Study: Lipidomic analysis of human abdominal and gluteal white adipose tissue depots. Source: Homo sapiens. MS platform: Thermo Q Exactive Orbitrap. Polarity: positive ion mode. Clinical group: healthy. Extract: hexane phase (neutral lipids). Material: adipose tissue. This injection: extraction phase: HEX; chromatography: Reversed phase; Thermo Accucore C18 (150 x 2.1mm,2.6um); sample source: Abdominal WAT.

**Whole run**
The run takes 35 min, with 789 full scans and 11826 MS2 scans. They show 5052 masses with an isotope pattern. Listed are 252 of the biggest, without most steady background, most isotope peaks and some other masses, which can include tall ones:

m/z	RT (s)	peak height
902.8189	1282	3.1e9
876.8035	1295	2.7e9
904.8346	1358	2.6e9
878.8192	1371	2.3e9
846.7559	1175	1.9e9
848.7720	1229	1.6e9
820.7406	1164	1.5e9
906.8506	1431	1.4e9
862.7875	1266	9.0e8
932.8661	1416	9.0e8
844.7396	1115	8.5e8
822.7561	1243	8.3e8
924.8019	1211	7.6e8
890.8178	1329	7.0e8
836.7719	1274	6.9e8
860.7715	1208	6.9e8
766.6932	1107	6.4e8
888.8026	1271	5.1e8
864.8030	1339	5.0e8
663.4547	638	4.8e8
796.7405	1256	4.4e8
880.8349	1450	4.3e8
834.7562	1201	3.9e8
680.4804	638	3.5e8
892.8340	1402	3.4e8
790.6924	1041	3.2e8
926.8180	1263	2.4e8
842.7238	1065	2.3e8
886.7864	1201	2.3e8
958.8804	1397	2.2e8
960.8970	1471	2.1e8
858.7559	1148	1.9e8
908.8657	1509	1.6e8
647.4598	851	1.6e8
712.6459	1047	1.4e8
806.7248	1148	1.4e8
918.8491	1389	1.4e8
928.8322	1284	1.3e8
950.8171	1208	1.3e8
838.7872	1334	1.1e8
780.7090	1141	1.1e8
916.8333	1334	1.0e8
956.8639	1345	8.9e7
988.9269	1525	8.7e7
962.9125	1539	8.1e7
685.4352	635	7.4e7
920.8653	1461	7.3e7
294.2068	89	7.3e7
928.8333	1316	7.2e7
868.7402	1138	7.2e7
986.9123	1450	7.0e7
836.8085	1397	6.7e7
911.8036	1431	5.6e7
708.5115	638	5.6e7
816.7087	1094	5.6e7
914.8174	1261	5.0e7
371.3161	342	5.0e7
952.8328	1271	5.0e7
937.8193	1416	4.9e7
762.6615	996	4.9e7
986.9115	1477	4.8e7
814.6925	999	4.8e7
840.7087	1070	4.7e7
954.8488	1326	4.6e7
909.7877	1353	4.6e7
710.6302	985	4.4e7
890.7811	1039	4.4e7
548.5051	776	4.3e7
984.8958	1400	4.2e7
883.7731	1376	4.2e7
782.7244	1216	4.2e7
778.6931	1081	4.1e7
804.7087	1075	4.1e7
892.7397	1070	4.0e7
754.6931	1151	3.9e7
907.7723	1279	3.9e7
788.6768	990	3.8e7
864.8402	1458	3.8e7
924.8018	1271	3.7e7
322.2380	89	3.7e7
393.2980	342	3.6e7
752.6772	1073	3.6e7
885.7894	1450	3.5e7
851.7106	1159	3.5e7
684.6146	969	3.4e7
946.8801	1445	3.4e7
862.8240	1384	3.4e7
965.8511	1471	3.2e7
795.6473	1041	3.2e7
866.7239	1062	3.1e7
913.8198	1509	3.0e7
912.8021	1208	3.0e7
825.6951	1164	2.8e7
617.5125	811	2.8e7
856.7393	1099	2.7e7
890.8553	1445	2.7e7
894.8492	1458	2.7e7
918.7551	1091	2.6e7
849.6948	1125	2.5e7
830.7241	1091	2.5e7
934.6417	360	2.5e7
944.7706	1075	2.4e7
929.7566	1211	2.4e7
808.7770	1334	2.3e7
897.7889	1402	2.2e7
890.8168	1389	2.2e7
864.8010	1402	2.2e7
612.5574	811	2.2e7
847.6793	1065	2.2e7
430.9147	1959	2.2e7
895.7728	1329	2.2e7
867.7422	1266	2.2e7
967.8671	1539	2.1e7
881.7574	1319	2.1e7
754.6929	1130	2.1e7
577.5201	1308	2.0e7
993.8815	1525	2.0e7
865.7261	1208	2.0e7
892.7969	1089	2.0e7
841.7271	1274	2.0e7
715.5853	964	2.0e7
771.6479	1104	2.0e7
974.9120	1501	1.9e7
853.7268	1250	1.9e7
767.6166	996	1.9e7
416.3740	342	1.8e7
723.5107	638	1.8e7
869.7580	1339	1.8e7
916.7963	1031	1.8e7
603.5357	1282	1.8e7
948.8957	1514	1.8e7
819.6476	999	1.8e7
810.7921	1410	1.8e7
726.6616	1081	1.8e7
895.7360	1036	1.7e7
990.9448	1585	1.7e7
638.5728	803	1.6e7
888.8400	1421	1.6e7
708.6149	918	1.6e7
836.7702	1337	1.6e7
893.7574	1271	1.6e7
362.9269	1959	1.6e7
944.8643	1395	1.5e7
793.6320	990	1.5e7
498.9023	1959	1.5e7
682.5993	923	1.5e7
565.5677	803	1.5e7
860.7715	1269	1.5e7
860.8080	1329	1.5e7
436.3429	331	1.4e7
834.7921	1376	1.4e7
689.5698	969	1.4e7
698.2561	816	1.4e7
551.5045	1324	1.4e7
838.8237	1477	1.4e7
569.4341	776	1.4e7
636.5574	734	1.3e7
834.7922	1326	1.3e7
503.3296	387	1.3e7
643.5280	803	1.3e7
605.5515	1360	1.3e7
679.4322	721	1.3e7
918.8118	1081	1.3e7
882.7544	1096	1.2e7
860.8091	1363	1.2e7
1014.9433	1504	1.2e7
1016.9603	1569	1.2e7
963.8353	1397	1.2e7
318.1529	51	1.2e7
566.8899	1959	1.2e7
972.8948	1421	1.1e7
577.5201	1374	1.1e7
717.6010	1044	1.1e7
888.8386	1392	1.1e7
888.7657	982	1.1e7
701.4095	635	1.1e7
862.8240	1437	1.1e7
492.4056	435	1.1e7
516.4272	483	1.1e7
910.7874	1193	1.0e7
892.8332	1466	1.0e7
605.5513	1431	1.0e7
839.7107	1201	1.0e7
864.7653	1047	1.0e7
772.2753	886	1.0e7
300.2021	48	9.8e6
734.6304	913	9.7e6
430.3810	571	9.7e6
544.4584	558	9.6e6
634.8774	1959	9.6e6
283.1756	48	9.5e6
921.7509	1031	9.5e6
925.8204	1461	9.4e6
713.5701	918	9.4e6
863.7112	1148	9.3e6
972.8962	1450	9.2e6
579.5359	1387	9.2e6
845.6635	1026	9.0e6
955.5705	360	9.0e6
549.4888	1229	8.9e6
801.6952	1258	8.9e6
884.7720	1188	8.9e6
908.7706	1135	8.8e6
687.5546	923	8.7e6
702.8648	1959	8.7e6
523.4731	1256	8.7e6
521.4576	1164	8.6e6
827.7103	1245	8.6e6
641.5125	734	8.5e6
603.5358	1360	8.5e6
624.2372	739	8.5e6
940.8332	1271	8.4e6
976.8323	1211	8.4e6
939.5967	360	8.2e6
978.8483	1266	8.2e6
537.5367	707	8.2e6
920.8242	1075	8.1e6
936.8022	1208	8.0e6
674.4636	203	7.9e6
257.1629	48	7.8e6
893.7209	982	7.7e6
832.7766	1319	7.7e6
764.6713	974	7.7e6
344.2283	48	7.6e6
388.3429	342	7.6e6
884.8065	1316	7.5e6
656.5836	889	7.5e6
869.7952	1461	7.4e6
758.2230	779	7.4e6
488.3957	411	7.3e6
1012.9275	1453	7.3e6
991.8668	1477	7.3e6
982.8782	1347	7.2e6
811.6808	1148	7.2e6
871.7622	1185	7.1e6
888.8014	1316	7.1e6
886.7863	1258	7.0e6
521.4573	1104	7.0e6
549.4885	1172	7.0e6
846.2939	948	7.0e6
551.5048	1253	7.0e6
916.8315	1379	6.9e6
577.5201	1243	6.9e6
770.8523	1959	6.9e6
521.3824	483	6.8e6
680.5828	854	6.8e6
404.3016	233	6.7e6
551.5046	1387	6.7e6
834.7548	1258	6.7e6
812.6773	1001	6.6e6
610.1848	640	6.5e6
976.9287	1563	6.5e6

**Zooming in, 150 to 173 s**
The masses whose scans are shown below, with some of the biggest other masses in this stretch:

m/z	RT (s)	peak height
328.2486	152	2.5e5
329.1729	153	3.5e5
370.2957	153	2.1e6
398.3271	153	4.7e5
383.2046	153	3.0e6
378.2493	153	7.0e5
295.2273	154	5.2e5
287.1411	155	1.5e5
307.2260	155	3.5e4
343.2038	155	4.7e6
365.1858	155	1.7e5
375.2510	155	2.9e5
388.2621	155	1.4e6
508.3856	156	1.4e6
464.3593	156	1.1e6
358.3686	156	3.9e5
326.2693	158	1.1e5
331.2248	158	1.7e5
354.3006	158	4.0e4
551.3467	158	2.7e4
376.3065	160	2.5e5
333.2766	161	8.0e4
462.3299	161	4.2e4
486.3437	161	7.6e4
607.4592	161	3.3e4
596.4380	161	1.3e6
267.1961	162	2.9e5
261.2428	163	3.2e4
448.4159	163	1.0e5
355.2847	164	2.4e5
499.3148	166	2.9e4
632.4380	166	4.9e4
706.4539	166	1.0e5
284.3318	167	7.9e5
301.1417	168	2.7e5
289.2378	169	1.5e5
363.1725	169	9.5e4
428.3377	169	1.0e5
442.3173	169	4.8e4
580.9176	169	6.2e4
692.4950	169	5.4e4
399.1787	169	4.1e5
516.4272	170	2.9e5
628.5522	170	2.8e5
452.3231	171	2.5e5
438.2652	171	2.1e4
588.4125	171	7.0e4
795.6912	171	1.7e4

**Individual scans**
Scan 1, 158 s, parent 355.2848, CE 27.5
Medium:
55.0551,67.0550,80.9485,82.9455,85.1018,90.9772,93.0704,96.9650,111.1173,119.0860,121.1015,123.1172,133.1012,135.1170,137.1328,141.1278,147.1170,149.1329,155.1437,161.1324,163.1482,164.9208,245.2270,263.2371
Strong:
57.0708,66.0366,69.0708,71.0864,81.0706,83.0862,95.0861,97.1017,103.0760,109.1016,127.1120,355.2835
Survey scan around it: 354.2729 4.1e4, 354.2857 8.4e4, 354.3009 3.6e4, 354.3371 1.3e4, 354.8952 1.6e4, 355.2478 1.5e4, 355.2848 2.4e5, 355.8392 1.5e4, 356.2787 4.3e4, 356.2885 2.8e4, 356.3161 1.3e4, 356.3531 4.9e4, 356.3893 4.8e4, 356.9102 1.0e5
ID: Low-mass fragments fit 155.1437 C10H19O+, 147.1170 C11H15+, 141.1278 C9H17O+, 127.1120 C8H15O+, 119.0860 C9H11+, 111.1173 C8H15+, 109.1016 C8H13+, 103.0760 C5H11O2+, 97.1017 C7H13+, 95.0861 C7H11+, 93.0704 C7H9+, 85.1018 C6H13+, 83.0862 C6H11+, 81.0706 C6H9+, 71.0864 C5H11+, 69.0708 C5H9+, 67.0550 C5H7+, 55.0551 C4H7+. Formula: undetermined. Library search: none.

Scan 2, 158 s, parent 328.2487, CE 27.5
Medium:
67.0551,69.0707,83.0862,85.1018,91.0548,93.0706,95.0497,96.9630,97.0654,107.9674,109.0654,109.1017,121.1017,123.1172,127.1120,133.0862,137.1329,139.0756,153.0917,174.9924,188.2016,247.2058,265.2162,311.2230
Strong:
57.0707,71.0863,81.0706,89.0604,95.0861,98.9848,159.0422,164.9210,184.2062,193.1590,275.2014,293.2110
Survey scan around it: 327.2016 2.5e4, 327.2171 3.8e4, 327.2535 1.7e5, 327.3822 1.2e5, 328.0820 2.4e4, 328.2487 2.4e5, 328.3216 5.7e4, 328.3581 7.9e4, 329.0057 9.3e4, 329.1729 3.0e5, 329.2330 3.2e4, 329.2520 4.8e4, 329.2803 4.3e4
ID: Composition C18H34NO4+; not identified further. Confidence 0.98. The spectrum may be mixed.
Annotated peaks: 57.0707 C4H9+; 67.0551 C5H7+; 69.0707 C5H9+; 71.0863 C5H11+; 81.0706 C6H9+; 83.0862 C6H11+; 85.1018 C6H13+; 91.0548 C7H7+; 93.0706 C7H9+; 95.0497 C6H7O+; 95.0861 C7H11+; 97.0654 C6H9O+; 109.0654 C7H9O+; 109.1017 C8H13+; 127.1120 C8H15O+; 139.0756 C8H11O2+; 153.0917 C9H13O2+; 184.2062 C12H26N+; 188.2016 C11H26NO+; 193.1590 C13H21O+; 275.2014 C18H27O2+; 311.2230 C18H31O4+

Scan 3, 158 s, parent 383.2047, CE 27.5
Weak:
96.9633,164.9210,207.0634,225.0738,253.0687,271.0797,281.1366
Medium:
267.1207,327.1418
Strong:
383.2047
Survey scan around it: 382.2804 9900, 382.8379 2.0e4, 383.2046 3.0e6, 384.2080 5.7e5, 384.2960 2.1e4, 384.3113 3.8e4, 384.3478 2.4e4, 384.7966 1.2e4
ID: Likely Tributyl citrate, CCCCOC(=O)CC(O)(CC(=O)OCCCC)C(=O)OCCCC (C18H32O7, [M+Na]+). Confidence 0.89. Likely class: Carboxylic acids and derivatives.
Annotated peaks: 207.0634 C9H12NaO4+; 225.0738 C9H14NaO5+; 267.1207 C12H20NaO5+; 281.1366 C13H22NaO5+; 327.1418 C14H24NaO7+; 383.2047 precursor
Structure candidates for C18H32O7 [M+Na]+, most likely first: Tributyl citrate, CCCCOC(=O)CC(O)(CC(=O)OCCCC)C(=O)OCCCC (89%); tris(2-methylpropyl) 2-hydroxypropane-1,2,3-tricarboxylate, CC(C)COC(=O)CC(O)(CC(=O)OCC(C)C)C(=O)OCC(C)C (6%); none of these (5%)

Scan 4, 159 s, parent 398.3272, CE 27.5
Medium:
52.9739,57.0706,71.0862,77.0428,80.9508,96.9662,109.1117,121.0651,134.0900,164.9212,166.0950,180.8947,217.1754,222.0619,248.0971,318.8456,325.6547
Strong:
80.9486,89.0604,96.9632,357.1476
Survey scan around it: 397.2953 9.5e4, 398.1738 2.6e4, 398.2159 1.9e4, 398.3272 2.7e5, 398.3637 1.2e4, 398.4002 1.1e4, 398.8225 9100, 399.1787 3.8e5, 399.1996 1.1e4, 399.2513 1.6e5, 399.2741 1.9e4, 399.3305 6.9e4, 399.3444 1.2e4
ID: Best ion formula, uncertain: C23H44NO4+. A better scan would help confirm this. Some main peaks are unassigned, so the spectrum may be mixed.

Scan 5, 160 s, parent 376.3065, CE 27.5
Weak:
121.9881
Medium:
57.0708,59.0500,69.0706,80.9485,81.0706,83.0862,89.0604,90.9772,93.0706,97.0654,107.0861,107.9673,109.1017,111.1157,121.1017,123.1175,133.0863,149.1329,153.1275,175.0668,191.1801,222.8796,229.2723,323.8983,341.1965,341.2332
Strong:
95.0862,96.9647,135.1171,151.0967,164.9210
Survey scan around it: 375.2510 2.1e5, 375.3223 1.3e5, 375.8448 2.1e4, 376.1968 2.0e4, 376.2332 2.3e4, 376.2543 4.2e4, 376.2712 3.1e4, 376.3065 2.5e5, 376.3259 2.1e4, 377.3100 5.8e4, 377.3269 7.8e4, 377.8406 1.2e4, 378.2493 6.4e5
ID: Best ion formula, uncertain: C20H42NO5+. Confidence 0.67.
Annotated peaks: 57.0708 C4H9+; 59.0500 C3H7O+; 69.0706 C5H9+; 81.0706 C6H9+; 83.0862 C6H11+; 93.0706 C7H9+; 95.0862 C7H11+; 97.0654 C6H9O+; 107.0861 C8H11+; 109.1017 C8H13+; 151.0967 C6H15O4+; 153.1275 C10H17O+; 191.1801 C14H23+

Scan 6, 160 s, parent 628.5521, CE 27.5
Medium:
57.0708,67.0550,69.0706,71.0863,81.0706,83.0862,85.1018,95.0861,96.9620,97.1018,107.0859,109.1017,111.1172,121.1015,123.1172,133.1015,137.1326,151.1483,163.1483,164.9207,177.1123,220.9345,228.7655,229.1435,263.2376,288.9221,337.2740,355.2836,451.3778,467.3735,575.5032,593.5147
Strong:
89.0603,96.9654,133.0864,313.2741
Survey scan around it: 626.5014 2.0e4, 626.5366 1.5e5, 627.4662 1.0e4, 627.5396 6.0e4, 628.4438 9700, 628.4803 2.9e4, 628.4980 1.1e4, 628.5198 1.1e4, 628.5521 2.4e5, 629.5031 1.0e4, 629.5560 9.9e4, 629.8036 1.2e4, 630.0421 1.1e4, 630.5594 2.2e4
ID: Composition C37H74NO6+; not identified further. Confidence 0.95. Likely class: Glycerolipids.
Annotated peaks: 57.0708 C4H9+; 67.0550 C5H7+; 69.0706 C5H9+; 71.0863 C5H11+; 81.0706 C6H9+; 83.0862 C6H11+; 85.1018 C6H13+; 95.0861 C7H11+; 97.1018 C7H13+; 107.0859 C8H11+; 109.1017 C8H13+; 111.1172 C8H15+; 133.1015 C10H13+; 151.1483 C11H19+; 163.1483 C12H19+; 263.2376 C18H31O+; 593.5147 C37H69O5+

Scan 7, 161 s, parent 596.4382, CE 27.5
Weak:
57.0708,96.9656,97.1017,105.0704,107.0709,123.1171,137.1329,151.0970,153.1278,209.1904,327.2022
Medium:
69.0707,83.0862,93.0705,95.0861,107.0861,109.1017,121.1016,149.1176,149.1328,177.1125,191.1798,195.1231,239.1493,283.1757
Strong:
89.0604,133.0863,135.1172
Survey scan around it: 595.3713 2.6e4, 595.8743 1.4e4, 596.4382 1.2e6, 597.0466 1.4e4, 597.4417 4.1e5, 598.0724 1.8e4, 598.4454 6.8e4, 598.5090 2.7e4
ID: Best ion formula, uncertain: C30H62NO10+. Confidence 0.52.
Annotated peaks: 57.0708 C4H9+; 69.0707 C5H9+; 83.0862 C6H11+; 89.0604 C4H9O2+; 93.0705 C7H9+; 95.0861 C7H11+; 107.0709 C4H11O3+; 107.0861 C8H11+; 109.1017 C8H13+; 133.0863 C6H13O3+; 151.0970 C6H15O4+; 177.1125 C8H17O4+; 191.1798 C14H23+; 195.1231 C8H19O5+; 209.1904 C14H25O+; 239.1493 C10H23O6+; 283.1757 C12H27O7+

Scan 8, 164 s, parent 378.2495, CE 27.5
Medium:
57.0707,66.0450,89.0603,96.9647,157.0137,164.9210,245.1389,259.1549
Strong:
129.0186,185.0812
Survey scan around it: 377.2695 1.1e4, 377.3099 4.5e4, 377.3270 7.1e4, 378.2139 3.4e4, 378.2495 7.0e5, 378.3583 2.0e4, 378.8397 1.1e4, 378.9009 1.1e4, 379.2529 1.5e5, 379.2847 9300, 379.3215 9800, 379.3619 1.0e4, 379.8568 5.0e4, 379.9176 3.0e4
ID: Likely Tributyl citrate, CCCCOC(=O)CC(O)(CC(=O)OCCCC)C(=O)OCCCC (C18H32O7, [M+NH4]+). Confidence 0.72. Likely class: Carboxylic acids and derivatives.
Annotated peaks: 57.0707 C4H9+ (*CCCC); 89.0603 C4H9O2+; 129.0186 C5H5O4+; 157.0137 C6H5O5+; 185.0812 C9H13O4+; 245.1389 C12H21O5+ (*C(O)(CC(=O)OCCCC)C(=O)OCCCC); 259.1549 C13H23O5+
Structure candidates for C18H32O7 [M+NH4]+, most likely first: Tributyl citrate, CCCCOC(=O)CC(O)(CC(=O)OCCCC)C(=O)OCCCC (72%); tris(2-methylpropyl) 2-hydroxypropane-1,2,3-tricarboxylate, CC(C)COC(=O)CC(O)(CC(=O)OCC(C)C)C(=O)OCC(C)C (5%); dibutyl 2-(1-butylperoxyethenyl)-2-hydroxybutanedioate, C=C(OOCCCC)C(O)(CC(=O)OCCCC)C(=O)OCCCC (3%); none of these (20%)

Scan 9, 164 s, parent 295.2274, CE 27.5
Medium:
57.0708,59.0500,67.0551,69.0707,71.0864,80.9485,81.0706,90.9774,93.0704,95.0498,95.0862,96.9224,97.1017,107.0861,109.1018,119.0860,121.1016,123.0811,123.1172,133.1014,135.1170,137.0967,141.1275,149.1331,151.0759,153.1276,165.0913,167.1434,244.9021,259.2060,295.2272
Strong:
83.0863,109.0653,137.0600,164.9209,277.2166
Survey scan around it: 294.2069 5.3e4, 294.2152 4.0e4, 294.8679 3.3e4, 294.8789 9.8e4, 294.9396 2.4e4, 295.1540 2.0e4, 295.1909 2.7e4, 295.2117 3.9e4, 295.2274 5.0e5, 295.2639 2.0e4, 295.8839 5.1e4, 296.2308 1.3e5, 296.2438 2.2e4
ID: Ion C18H31O3+, likely [M+H]+ of C18H30O3; structure open. Confidence 0.77.
Annotated peaks: 57.0708 C4H9+; 59.0500 C3H7O+; 67.0551 C5H7+; 69.0707 C5H9+; 71.0864 C5H11+; 81.0706 C6H9+; 83.0863 C6H11+; 93.0704 C7H9+; 95.0498 C6H7O+; 95.0862 C7H11+; 97.1017 C7H13+; 107.0861 C8H11+; 109.0653 C7H9O+; 109.1018 C8H13+; 119.0860 C9H11+; 123.0811 C8H11O+; 133.1014 C10H13+; 137.0600 C8H9O2+; 137.0967 C9H13O+; 141.1275 C9H17O+; 151.0759 C9H11O2+; 153.1276 C10H17O+; 165.0913 C10H13O2+; 167.1434 C11H19O+; 259.2060 C18H27O+; 277.2166 C18H29O2+; 295.2272 precursor

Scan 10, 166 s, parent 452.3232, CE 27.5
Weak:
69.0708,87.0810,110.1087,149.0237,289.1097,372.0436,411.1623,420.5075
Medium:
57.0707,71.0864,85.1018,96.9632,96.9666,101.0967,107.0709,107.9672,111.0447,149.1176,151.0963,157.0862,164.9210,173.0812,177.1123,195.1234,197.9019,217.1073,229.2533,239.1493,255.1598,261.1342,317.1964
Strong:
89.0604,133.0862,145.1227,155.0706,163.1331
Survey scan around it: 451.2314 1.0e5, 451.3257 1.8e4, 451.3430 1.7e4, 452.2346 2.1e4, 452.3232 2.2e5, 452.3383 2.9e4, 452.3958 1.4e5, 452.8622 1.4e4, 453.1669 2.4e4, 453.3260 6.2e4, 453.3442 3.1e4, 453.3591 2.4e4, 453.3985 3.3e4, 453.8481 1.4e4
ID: Likely Bis[2-(2-butoxyethoxy)ethyl] hexandioate, CCCCOCCOCCOC(=O)CCCCC(=O)OCCOCCOCCCC (C22H42O8, [M+NH4]+). Confidence 0.71.
Annotated peaks: 57.0707 C4H9+ (*CCCC); 69.0708 C5H9+; 71.0864 C5H11+; 85.1018 C6H13+; 87.0810 C5H11O+ (*COCCCC); 89.0604 C4H9O2+; 101.0967 C6H13O+ (*CCOCCCC); 107.0709 C4H11O3+; 111.0447 C6H7O2+; 133.0862 C6H13O3+; 145.1227 C8H17O2+ (*CCOCCOCCCC); 149.0237 C8H5O3+; 151.0963 C6H15O4+; 155.0706 C8H11O3+; 157.0862 C8H13O3+; 163.1331 C8H19O3+ (*OCCOCCOCCCC); 173.0812 C8H13O4+; 177.1123 C8H17O4+; 195.1234 C8H19O5+; 217.1073 C10H17O5+; 229.2533 C15H33O+; 239.1493 C10H23O6+
Structure candidates for C22H42O8 [M+NH4]+, most likely first: Bis[2-(2-butoxyethoxy)ethyl] hexandioate, CCCCOCCOCCOC(=O)CCCCC(=O)OCCOCCOCCCC (71%); none of these (29%)

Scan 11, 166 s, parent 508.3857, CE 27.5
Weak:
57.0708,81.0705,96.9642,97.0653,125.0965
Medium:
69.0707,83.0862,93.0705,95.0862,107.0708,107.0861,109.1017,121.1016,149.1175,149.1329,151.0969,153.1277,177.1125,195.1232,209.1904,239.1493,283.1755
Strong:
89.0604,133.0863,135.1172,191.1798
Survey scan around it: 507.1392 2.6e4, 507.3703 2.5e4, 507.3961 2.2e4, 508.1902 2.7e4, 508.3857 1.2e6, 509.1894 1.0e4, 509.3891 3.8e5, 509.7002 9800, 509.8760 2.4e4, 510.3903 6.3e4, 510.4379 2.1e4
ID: Ion C26H54NO8+, likely [M+NH4]+ of C26H50O8; structure open. Confidence 0.78.
Annotated peaks: 57.0708 C4H9+; 69.0707 C5H9+; 83.0862 C6H11+; 89.0604 C4H9O2+; 93.0705 C7H9+; 95.0862 C7H11+; 107.0708 C4H11O3+; 107.0861 C8H11+; 109.1017 C8H13+; 133.0863 C6H13O3+; 151.0969 C6H15O4+; 153.1277 C10H17O+; 177.1125 C8H17O4+; 191.1798 C14H23+; 195.1232 C8H19O5+; 209.1904 C14H25O+; 239.1493 C10H23O6+; 283.1755 C12H27O7+

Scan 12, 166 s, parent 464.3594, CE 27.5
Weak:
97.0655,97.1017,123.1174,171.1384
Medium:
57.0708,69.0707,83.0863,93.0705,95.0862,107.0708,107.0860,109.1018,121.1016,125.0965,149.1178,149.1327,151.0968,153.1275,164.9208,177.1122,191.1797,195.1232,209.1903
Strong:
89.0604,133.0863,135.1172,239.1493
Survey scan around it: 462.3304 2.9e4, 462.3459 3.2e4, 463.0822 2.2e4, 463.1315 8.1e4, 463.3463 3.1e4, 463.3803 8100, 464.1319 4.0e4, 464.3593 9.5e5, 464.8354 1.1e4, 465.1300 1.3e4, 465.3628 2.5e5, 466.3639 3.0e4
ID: Best ion formula, uncertain: C24H50NO7+. The call may need more than this one scan. Confidence 0.81.
Annotated peaks: 57.0708 C4H9+; 69.0707 C5H9+; 83.0863 C6H11+; 93.0705 C7H9+; 95.0862 C7H11+; 97.0655 C6H9O+; 107.0708 C4H11O3+; 107.0860 C8H11+; 109.1018 C8H13+; 125.0965 C8H13O+; 151.0968 C6H15O4+; 153.1275 C10H17O+; 191.1797 C14H23+; 195.1232 C8H19O5+; 209.1903 C14H25O+; 239.1493 C10H23O6+
Structure candidates for C24H46O7 [M+NH4]+, most likely first: Tetraethylene glycol di(2-ethylhexanoate), CCCCC(CC)C(=O)OCCOCCOCCOCCOC(=O)C(CC)CCCC (48%); 2-[2-[2-(2-octanoyloxyethoxy)ethoxy]ethoxy]ethyl octanoate, CCCCCCCC(=O)OCCOCCOCCOCCOC(=O)CCCCCCC (3%); none of these (49%)

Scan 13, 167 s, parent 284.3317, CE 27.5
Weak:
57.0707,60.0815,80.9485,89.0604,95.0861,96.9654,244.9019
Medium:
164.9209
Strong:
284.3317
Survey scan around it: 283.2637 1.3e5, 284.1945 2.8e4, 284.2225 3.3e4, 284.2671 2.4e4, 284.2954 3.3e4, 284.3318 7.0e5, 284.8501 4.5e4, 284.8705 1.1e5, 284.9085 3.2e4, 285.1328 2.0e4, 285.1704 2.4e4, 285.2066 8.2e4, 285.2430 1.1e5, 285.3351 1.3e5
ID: Best ion formula, uncertain: C19H42N+. The call may need more than this one scan.

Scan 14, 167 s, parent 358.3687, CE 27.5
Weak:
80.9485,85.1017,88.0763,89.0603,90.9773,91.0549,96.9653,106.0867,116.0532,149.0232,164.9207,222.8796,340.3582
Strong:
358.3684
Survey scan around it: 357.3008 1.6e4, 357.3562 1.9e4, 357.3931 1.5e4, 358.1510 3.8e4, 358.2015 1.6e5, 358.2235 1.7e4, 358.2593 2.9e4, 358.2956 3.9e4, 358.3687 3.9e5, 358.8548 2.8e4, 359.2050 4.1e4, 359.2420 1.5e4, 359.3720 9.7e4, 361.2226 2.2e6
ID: Composition C22H48NO2+; not identified further.

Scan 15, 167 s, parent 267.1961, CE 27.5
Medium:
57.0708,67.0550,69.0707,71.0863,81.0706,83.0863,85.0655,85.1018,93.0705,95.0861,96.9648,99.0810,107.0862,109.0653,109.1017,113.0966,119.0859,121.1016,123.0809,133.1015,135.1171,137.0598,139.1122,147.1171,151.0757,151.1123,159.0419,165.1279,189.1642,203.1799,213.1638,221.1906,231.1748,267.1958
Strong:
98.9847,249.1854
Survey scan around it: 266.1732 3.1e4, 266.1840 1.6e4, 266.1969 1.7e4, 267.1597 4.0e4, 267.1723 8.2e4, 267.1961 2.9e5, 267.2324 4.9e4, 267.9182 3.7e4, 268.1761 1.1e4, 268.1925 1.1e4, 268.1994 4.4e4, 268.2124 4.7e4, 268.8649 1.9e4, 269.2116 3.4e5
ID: Composition C16H27O3+; not identified further. Confidence 0.96.
Annotated peaks: 57.0708 C4H9+; 67.0550 C5H7+; 69.0707 C5H9+; 71.0863 C5H11+; 81.0706 C6H9+; 83.0863 C6H11+; 85.0655 C5H9O+; 85.1018 C6H13+; 93.0705 C7H9+; 95.0861 C7H11+; 99.0810 C6H11O+; 107.0862 C8H11+; 109.0653 C7H9O+; 109.1017 C8H13+; 113.0966 C7H13O+; 119.0859 C9H11+; 123.0809 C8H11O+; 133.1015 C10H13+; 137.0598 C8H9O2+; 139.1122 C9H15O+; 147.1171 C11H15+; 151.0757 C9H11O2+; 151.1123 C10H15O+; 165.1279 C11H17O+; 189.1642 C14H21+; 203.1799 C15H23+; 221.1906 C15H25O+; 231.1748 C16H23O+; 249.1854 C16H25O2+; 267.1958 precursor

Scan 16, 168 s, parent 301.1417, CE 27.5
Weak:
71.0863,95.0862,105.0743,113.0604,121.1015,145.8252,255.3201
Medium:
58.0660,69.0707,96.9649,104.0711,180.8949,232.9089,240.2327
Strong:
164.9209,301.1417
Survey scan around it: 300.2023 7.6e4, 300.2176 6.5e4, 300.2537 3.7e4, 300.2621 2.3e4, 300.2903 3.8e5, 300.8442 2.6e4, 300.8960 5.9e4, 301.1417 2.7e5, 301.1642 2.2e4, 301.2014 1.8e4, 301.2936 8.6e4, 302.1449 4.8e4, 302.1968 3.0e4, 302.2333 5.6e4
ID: Composition C16H22NaO4+; not identified further. Another ion of the same compound would help confirm this. Some main peaks are unassigned, so the spectrum may be mixed. The spectrum may be mixed.

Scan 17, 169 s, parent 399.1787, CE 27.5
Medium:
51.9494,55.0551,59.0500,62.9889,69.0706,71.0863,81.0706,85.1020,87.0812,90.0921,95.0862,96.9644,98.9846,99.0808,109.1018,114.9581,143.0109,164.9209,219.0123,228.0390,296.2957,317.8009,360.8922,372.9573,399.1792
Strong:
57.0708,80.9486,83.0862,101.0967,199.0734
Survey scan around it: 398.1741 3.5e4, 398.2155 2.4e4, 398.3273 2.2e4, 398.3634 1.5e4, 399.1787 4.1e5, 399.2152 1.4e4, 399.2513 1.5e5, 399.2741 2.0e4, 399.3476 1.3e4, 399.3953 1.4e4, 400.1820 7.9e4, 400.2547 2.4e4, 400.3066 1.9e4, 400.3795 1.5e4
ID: Likely Tributyl citrate, CCCCOC(=O)CC(O)(CC(=O)OCCCC)C(=O)OCCCC (C18H32O7, [M+K]+). Confidence 0.77. Likely class: Carboxylic acids and derivatives. Another ion of the same compound would help confirm this.
Annotated peaks: 55.0551 C4H7+; 57.0708 C4H9+ (*CCCC); 59.0500 C3H7O+; 69.0706 C5H9+; 71.0863 C5H11+; 81.0706 C6H9+; 83.0862 C6H11+; 85.1020 C6H13+; 87.0812 C5H11O+; 95.0862 C7H11+; 98.9846 C2H4KO2+; 99.0808 C6H11O+; 101.0967 C6H13O+; 109.1018 C8H13+; 143.0109 C4H8KO3+; 199.0734 C8H16KO3+; 399.1792 precursor

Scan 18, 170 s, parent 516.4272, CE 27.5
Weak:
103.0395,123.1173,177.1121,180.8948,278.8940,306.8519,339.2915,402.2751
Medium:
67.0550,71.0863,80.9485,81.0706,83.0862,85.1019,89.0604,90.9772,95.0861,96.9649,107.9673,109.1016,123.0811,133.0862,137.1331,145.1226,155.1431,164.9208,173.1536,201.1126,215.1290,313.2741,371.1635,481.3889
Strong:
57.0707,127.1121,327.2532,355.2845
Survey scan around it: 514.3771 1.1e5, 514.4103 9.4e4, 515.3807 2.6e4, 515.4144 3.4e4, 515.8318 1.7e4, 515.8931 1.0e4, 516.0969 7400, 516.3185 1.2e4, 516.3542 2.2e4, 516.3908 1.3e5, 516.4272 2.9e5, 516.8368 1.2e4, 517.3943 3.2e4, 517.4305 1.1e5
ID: Composition C29H58NO6+; not identified further. Confidence 1.00. Likely class: Glycerolipids.
Annotated peaks: 57.0707 C4H9+; 67.0550 C5H7+; 71.0863 C5H11+; 81.0706 C6H9+; 83.0862 C6H11+; 85.1019 C6H13+; 95.0861 C7H11+; 103.0395 C4H7O3+; 109.1016 C8H13+; 123.0811 C8H11O+; 127.1121 C8H15O+; 145.1226 C8H17O2+; 155.1431 C10H19O+; 173.1536 C10H21O2+; 201.1126 C10H17O4+; 215.1290 C11H19O4+; 313.2741 C19H37O3+; 339.2915 C21H39O3+

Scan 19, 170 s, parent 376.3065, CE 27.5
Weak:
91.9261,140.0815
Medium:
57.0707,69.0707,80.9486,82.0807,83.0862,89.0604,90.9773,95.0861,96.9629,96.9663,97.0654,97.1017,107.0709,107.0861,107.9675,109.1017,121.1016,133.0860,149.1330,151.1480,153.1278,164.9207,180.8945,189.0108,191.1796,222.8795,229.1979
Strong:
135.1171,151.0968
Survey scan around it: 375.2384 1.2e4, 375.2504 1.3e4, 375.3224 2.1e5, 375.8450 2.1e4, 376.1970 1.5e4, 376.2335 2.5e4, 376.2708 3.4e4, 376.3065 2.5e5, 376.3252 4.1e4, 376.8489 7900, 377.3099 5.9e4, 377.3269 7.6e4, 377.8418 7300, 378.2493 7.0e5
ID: Best ion formula, uncertain: C20H42NO5+. Confidence 0.67.
Annotated peaks: 57.0707 C4H9+; 69.0707 C5H9+; 83.0862 C6H11+; 95.0861 C7H11+; 97.0654 C6H9O+; 97.1017 C7H13+; 107.0709 C4H11O3+; 107.0861 C8H11+; 109.1017 C8H13+; 151.0968 C6H15O4+; 151.1480 C11H19+; 153.1278 C10H17O+; 191.1796 C14H23+

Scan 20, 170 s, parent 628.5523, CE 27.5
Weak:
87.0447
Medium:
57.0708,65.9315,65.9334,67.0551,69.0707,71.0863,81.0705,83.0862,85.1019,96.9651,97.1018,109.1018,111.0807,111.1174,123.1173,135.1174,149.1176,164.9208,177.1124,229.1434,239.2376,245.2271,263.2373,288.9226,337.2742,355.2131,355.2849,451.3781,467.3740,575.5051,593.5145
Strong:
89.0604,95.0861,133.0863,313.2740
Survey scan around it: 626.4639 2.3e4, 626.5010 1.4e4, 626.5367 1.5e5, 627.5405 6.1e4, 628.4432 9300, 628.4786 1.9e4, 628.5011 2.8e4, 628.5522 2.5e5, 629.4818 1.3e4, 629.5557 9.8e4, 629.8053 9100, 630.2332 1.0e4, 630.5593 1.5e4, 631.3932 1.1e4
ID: Composition C37H74NO6+; not identified further. Confidence 0.95. Likely class: Glycerolipids.
Annotated peaks: 57.0708 C4H9+; 67.0551 C5H7+; 69.0707 C5H9+; 71.0863 C5H11+; 81.0705 C6H9+; 83.0862 C6H11+; 85.1019 C6H13+; 87.0447 C4H7O2+; 95.0861 C7H11+; 97.1018 C7H13+; 109.1018 C8H13+; 111.0807 C7H11O+; 111.1174 C8H15+; 239.2376 C16H31O+; 245.2271 C18H29+; 263.2373 C18H31O+; 337.2742 C21H37O3+; 355.2849 C21H39O4+; 575.5051 C37H67O4+

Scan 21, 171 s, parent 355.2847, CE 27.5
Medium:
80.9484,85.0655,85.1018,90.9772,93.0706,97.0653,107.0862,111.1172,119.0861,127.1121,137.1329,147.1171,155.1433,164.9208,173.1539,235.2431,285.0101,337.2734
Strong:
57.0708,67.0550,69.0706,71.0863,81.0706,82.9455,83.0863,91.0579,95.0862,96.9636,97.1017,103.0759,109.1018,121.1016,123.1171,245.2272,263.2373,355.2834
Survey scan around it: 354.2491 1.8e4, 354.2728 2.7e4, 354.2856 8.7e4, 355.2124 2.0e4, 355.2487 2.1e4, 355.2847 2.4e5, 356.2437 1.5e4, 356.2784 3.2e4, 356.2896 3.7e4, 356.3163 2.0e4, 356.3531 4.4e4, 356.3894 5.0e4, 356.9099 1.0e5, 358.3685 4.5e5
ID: Low-mass fragments fit 147.1171 C11H15+, 127.1121 C8H15O+, 119.0861 C9H11+, 111.1172 C8H15+, 109.1018 C8H13+, 107.0862 C8H11+, 103.0759 C5H11O2+, 97.1017 C7H13+, 97.0653 C6H9O+, 95.0862 C7H11+, 93.0706 C7H9+, 85.1018 C6H13+, 85.0655 C5H9O+, 83.0863 C6H11+, 81.0706 C6H9+, 71.0863 C5H11+, 69.0706 C5H9+, 67.0550 C5H7+. Formula: undetermined. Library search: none.

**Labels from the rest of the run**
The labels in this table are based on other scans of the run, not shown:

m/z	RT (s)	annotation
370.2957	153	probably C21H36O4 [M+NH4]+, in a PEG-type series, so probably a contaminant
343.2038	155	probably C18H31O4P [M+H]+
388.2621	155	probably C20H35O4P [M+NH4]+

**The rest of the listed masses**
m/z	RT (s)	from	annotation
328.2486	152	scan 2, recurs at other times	C18H34NO4+ (the spectrum may be mixed) (perhaps background, or a peak's tail)
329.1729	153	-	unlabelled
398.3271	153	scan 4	tentatively C23H44NO4+ (the spectrum may be mixed)
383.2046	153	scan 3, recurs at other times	likely Tributyl citrate, C18H32O7 [M+Na]+, usually a lab contaminant (perhaps background, or a peak's tail)
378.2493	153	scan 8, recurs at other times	likely Tributyl citrate, C18H32O7 [M+NH4]+, usually a lab contaminant (perhaps background, or a peak's tail)
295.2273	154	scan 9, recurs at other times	probably C18H30O3 [M+H]+ (perhaps background, or a peak's tail)
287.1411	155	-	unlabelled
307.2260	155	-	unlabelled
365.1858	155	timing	probably [M+Na]+ of the molecule that gives 343.2038 (C18H31O4P)
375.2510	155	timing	probably [M+Na]+ of the molecule that gives 370.2957 (C21H36O4), in a PEG-type series, so probably a contaminant
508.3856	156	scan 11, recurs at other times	probably C26H50O8 [M+NH4]+ (perhaps background, or a peak's tail)
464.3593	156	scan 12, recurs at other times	tentatively C24H50NO7+ (perhaps background, or a peak's tail)
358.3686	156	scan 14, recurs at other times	probably C22H48NO2+ (perhaps background, or a peak's tail)
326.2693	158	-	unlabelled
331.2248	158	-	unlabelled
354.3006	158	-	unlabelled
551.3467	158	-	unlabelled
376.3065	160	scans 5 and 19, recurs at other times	tentatively C20H42NO5+ (perhaps background, or a peak's tail)
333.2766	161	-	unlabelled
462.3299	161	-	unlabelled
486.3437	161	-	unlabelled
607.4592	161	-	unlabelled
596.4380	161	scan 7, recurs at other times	tentatively C30H62NO10+ (perhaps background, or a peak's tail)
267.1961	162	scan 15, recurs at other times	C16H27O3+ (perhaps background, or a peak's tail)
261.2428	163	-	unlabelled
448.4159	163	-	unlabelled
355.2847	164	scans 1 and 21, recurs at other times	unlabelled (perhaps background, or a peak's tail)
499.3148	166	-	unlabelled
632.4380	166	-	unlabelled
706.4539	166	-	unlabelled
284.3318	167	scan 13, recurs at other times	tentatively C19H42N+ (perhaps background, or a peak's tail)
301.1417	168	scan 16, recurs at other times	probably C16H22NaO4+ (the spectrum may be mixed) (perhaps background, or a peak's tail)
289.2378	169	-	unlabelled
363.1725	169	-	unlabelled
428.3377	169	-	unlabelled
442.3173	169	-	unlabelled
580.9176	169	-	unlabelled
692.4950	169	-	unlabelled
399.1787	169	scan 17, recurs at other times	likely Tributyl citrate, C18H32O7 [M+K]+, usually a lab contaminant (perhaps background, or a peak's tail)
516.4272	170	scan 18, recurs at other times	C29H58NO6+ (perhaps background, or a peak's tail)
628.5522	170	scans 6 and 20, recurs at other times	C37H74NO6+ (perhaps background, or a peak's tail)
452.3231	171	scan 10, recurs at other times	likely Bis[2-(2-butoxyethoxy)ethyl] hexandioate, C22H42O8 [M+NH4]+, usually a lab contaminant (perhaps background, or a peak's tail)
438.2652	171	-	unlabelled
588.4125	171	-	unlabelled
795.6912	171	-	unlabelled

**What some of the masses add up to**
- At 153 s, 2 masses probably come from one molecule, C21H36O4, in a PEG-type series, so probably a contaminant: 370.2957 [M+NH4]+ and 375.2510 [M+Na]+.
- At 155 s, 2 masses probably come from one molecule, C18H31O4P: 343.2038 [M+H]+ and 365.1858 [M+Na]+.